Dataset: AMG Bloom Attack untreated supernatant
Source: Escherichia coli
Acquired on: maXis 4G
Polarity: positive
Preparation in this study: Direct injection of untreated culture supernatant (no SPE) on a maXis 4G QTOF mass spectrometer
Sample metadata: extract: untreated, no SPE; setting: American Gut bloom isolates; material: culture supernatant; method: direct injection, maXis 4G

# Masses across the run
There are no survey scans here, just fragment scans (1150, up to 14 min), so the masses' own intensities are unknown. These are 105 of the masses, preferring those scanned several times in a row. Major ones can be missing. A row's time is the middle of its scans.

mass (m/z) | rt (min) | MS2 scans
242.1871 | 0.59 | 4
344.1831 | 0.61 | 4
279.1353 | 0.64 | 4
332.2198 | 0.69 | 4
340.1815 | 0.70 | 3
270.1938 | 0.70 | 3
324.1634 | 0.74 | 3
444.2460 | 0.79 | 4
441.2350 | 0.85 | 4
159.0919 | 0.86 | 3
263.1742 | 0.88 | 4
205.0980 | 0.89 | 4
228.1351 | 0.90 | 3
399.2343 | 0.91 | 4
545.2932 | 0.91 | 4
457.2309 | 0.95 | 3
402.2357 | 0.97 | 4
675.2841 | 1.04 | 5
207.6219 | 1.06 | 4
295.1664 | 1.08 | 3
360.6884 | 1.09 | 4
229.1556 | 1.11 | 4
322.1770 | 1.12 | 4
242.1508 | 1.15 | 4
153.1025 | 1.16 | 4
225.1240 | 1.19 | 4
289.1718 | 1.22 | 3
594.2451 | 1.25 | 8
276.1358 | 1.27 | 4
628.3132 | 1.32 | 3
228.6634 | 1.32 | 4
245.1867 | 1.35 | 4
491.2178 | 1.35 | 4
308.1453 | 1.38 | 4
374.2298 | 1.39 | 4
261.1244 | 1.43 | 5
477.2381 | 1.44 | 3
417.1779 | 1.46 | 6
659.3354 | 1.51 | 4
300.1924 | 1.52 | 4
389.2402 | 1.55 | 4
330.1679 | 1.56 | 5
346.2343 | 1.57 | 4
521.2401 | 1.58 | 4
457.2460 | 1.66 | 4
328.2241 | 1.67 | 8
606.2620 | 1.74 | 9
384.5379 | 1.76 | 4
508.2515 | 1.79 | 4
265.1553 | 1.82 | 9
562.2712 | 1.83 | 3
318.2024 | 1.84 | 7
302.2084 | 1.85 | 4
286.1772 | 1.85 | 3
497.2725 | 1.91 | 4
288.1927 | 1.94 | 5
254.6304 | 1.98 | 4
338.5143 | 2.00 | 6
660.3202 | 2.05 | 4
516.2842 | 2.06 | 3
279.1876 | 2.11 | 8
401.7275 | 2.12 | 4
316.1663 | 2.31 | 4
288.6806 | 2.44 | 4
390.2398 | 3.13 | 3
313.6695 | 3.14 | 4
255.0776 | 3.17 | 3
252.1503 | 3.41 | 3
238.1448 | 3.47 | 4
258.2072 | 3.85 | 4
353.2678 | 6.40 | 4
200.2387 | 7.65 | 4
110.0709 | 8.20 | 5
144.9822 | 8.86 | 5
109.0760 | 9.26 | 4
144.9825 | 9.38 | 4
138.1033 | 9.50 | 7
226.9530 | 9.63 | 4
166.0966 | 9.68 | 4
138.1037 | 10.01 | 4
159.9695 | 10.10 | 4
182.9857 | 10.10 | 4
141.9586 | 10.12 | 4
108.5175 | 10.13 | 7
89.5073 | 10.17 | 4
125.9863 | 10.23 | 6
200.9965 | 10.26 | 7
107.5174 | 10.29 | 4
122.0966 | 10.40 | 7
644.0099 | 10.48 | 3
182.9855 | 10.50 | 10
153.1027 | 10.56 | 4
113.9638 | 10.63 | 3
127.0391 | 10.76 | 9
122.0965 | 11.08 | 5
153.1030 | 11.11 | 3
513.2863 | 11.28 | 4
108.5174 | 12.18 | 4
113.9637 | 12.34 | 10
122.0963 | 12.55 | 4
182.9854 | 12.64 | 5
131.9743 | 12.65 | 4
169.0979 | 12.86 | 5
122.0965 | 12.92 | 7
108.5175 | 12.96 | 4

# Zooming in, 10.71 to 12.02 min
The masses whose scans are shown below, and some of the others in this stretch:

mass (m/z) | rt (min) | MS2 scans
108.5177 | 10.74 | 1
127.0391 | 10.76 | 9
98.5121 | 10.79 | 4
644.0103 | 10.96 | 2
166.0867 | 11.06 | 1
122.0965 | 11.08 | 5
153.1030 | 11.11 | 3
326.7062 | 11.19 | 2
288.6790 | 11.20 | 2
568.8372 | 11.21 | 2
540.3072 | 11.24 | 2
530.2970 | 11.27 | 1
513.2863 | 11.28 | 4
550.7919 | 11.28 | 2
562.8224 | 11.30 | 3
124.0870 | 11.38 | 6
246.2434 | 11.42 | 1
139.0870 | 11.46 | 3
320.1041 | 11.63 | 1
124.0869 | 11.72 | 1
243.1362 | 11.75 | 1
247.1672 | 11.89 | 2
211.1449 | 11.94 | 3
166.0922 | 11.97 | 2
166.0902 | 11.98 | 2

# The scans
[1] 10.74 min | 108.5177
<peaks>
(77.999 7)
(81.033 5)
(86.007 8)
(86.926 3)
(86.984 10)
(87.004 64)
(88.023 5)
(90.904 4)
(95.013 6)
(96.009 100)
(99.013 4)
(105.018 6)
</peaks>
No confident match or formula.

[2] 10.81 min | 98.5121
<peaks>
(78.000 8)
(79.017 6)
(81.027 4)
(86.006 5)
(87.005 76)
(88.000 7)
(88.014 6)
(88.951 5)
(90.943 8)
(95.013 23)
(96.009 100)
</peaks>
Unknown.

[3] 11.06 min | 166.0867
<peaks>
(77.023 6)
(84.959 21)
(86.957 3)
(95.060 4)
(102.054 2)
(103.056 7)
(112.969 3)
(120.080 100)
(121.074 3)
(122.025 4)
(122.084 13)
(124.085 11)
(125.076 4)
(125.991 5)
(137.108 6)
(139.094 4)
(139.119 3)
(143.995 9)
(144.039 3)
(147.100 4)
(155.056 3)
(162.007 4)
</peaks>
C9H12NO2+; most likely C9H11NO2 as [M+H]+. No structure assigned.
Chance of each structure for C9H11NO2 [M+H]+: Phenylalanine, NC(Cc1ccccc1)C(=O)O 26%; not listed 74%
Peak assignments: 120.080: C8H10N+ (loss of CH2O2)

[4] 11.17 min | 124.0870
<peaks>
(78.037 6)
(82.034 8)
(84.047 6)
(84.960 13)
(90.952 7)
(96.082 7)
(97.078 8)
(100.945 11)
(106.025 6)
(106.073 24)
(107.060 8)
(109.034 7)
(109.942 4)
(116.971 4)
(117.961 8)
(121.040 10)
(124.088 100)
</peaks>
C6H10N3+; most likely C6H9N3 as [M+H]+. No structure assigned.

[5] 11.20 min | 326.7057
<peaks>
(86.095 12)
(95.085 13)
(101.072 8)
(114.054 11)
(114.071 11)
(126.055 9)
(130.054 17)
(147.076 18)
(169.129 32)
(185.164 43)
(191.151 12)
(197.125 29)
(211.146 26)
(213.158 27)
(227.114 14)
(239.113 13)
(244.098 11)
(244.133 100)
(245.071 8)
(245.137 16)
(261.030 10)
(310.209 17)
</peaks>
Fragments with one fitting formula: 126.055 C6H8NO2+, 95.085 C7H11+.

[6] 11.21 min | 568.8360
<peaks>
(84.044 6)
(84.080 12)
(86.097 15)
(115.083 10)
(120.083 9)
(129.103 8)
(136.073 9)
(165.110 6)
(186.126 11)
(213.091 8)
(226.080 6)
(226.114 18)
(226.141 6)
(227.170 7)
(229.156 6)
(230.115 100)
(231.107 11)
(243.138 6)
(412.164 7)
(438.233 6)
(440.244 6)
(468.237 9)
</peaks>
Fragments with one fitting formula: 86.097 C5H12N+, 84.080 C5H10N+, 84.044 C4H6NO+.

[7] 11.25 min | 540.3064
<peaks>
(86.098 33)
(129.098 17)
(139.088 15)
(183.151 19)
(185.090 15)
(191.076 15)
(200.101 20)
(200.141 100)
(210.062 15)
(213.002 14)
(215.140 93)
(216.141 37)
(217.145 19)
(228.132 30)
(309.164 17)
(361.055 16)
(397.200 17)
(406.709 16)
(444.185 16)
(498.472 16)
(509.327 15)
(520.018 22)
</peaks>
Fragments with one fitting formula: 86.098 C5H12N+. Often a marker: 86.098 (leucine or isoleucine immonium); isomers are possible.

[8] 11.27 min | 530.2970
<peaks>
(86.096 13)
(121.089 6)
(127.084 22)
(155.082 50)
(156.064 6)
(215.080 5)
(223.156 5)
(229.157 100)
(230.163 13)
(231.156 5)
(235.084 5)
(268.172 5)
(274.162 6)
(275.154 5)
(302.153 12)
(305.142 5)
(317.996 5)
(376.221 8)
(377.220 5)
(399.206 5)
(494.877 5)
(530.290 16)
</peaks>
Best ion formula, uncertain: C27H40N5O6+.
Chance of each structure for C27H39N5O6 [M+H]+: CCC(C)C(NC(=O)C1CCCN1C(=O)C(Cc1ccccc1)NC(=O)C1CCCN1C(=O)CN)C(=O)O 21%; CC(C)CC(NC(=O)C1CCCN1C(=O)C(Cc1ccccc1)NC(=O)C1CCCN1C(=O)CN)C(=O)O 7%; CC=C(NC(=O)C(C)N)C(=O)NC(Cc1ccccc1)C(=O)N1CCCC1C(=O)NC(CC(C)C)C(=O)O (in silico) 3%; CCC(C)C(NC(=O)C1CCCN1C(=O)CNC(=O)C1CCCN1C(=O)C(N)Cc1ccccc1)C(=O)O 3%; not listed 66%
Peak assignments: 399.206: C26H27N2O2+; 377.220: C19H29N4O4+; 302.153: C18H22O4+•; 275.154: C19H19N2+; 229.157: C14H19N3+•; 223.156: C11H19N4O+; 155.082: C7H11N2O2+; 86.096: C5H12N+

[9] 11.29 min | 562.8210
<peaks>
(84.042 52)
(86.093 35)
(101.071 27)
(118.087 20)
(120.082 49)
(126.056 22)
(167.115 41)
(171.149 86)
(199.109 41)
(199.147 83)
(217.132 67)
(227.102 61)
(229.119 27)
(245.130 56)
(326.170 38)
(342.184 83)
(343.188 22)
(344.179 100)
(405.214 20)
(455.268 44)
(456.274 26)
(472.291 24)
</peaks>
Fragments with one fitting formula: 120.082 C8H10N+, 118.087 C5H12NO2+, 101.071 C4H9N2O+. Often a marker: 120.082 (phenylalanine immonium); isomers are possible.

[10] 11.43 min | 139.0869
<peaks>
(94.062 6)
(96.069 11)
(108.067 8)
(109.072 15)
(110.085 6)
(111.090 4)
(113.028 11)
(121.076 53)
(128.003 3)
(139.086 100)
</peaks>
C7H11N2O+; most likely C7H10N2O as [M+H]+. No structure assigned. A better scan would help confirm this.
Peak assignments: 139.086: C7H11N2O+ (precursor); 121.076: C7H9N2+ (loss of H2O)

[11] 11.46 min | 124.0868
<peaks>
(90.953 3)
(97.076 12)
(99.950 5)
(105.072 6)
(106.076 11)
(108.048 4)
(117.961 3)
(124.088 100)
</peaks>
Best ion formula, uncertain: C6H10N3+. A better scan would help confirm this.

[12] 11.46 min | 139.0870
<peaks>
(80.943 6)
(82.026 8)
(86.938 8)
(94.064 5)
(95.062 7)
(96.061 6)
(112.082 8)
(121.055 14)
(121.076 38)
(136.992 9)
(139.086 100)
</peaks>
C7H11N2O+; most likely C7H10N2O as [M+H]+. No structure assigned.

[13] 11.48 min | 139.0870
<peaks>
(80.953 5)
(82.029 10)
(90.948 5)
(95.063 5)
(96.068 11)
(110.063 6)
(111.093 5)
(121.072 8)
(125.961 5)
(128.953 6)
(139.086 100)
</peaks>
C7H11N2O+; most likely C7H10N2O as [M+H]+. No structure assigned.

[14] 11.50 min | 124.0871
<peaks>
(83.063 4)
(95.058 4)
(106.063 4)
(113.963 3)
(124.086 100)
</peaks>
Composition C6H10N3+; not identified further.

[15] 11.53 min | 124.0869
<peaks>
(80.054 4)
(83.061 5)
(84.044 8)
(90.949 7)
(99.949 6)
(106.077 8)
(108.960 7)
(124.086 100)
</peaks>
Composition C6H10N3+; not identified further. A better scan would help confirm this.

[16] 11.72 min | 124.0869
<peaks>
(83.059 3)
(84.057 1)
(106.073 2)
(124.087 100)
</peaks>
Composition C6H10N3+; not identified further.

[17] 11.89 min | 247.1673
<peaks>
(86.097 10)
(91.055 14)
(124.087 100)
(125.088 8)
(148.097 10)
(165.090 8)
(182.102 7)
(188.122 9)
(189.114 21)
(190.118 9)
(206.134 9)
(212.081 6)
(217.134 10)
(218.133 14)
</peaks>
Composition C12H19N6+; not identified further. A better scan would help confirm this.
Peak assignments: 217.134: C11H15N5+•; 189.114: C10H13N4+ (loss of C2H6N2); 124.087: C6H10N3+; 91.055: C7H7+; 86.097: C5H12N+

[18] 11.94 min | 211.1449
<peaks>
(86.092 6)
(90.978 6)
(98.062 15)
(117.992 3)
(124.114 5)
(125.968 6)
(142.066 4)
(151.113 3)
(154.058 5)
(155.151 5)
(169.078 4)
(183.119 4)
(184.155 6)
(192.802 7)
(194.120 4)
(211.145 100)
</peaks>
C11H19N2O2+; most likely C11H18N2O2 as [M+H]+. No structure assigned.

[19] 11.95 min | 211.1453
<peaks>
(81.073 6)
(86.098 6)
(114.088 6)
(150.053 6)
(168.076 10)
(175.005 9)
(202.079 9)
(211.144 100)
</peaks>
Composition C11H19N2O2+; not identified further. A better scan would help confirm this.

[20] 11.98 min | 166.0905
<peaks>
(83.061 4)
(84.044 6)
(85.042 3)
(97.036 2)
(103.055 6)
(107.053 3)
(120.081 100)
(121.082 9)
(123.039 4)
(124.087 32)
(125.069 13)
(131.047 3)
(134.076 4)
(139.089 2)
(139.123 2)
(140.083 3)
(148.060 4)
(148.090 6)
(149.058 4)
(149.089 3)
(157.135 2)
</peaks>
Unassigned.

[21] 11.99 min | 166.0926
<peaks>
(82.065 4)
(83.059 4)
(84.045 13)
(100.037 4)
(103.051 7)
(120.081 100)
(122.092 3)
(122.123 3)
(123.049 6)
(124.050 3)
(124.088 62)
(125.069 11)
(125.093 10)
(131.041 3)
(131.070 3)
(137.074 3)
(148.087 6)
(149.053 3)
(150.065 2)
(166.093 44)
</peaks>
No annotation.

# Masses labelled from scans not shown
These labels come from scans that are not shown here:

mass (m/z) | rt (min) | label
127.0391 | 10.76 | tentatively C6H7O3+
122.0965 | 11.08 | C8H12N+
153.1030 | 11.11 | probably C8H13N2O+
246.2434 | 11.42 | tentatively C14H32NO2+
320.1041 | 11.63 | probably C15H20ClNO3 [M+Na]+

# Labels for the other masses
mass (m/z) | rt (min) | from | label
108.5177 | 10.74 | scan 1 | unknown
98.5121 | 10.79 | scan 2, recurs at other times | unknown (perhaps background, or a peak's tail)
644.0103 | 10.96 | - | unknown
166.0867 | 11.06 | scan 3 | probably C9H11NO2 [M+H]+
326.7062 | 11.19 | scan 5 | unknown
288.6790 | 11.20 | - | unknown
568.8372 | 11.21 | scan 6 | unknown
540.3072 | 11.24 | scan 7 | unknown
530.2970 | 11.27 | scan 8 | tentatively C27H40N5O6+
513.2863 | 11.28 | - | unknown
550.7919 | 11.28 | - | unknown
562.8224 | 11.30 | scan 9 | unknown
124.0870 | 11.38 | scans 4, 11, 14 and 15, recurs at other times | probably C6H9N3 [M+H]+ (perhaps background, or a peak's tail)
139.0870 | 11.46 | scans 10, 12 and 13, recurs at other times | probably C7H10N2O [M+H]+ (perhaps background, or a peak's tail)
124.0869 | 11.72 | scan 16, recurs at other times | probably C6H10N3+ (perhaps background, or a peak's tail)
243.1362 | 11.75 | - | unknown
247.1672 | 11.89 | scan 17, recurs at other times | probably C12H19N6+ (perhaps background, or a peak's tail)
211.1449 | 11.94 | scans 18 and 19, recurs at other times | probably C11H18N2O2 [M+H]+ (perhaps background, or a peak's tail)
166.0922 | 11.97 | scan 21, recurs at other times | unknown (perhaps background, or a peak's tail)
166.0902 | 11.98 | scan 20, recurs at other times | unknown (perhaps background, or a peak's tail)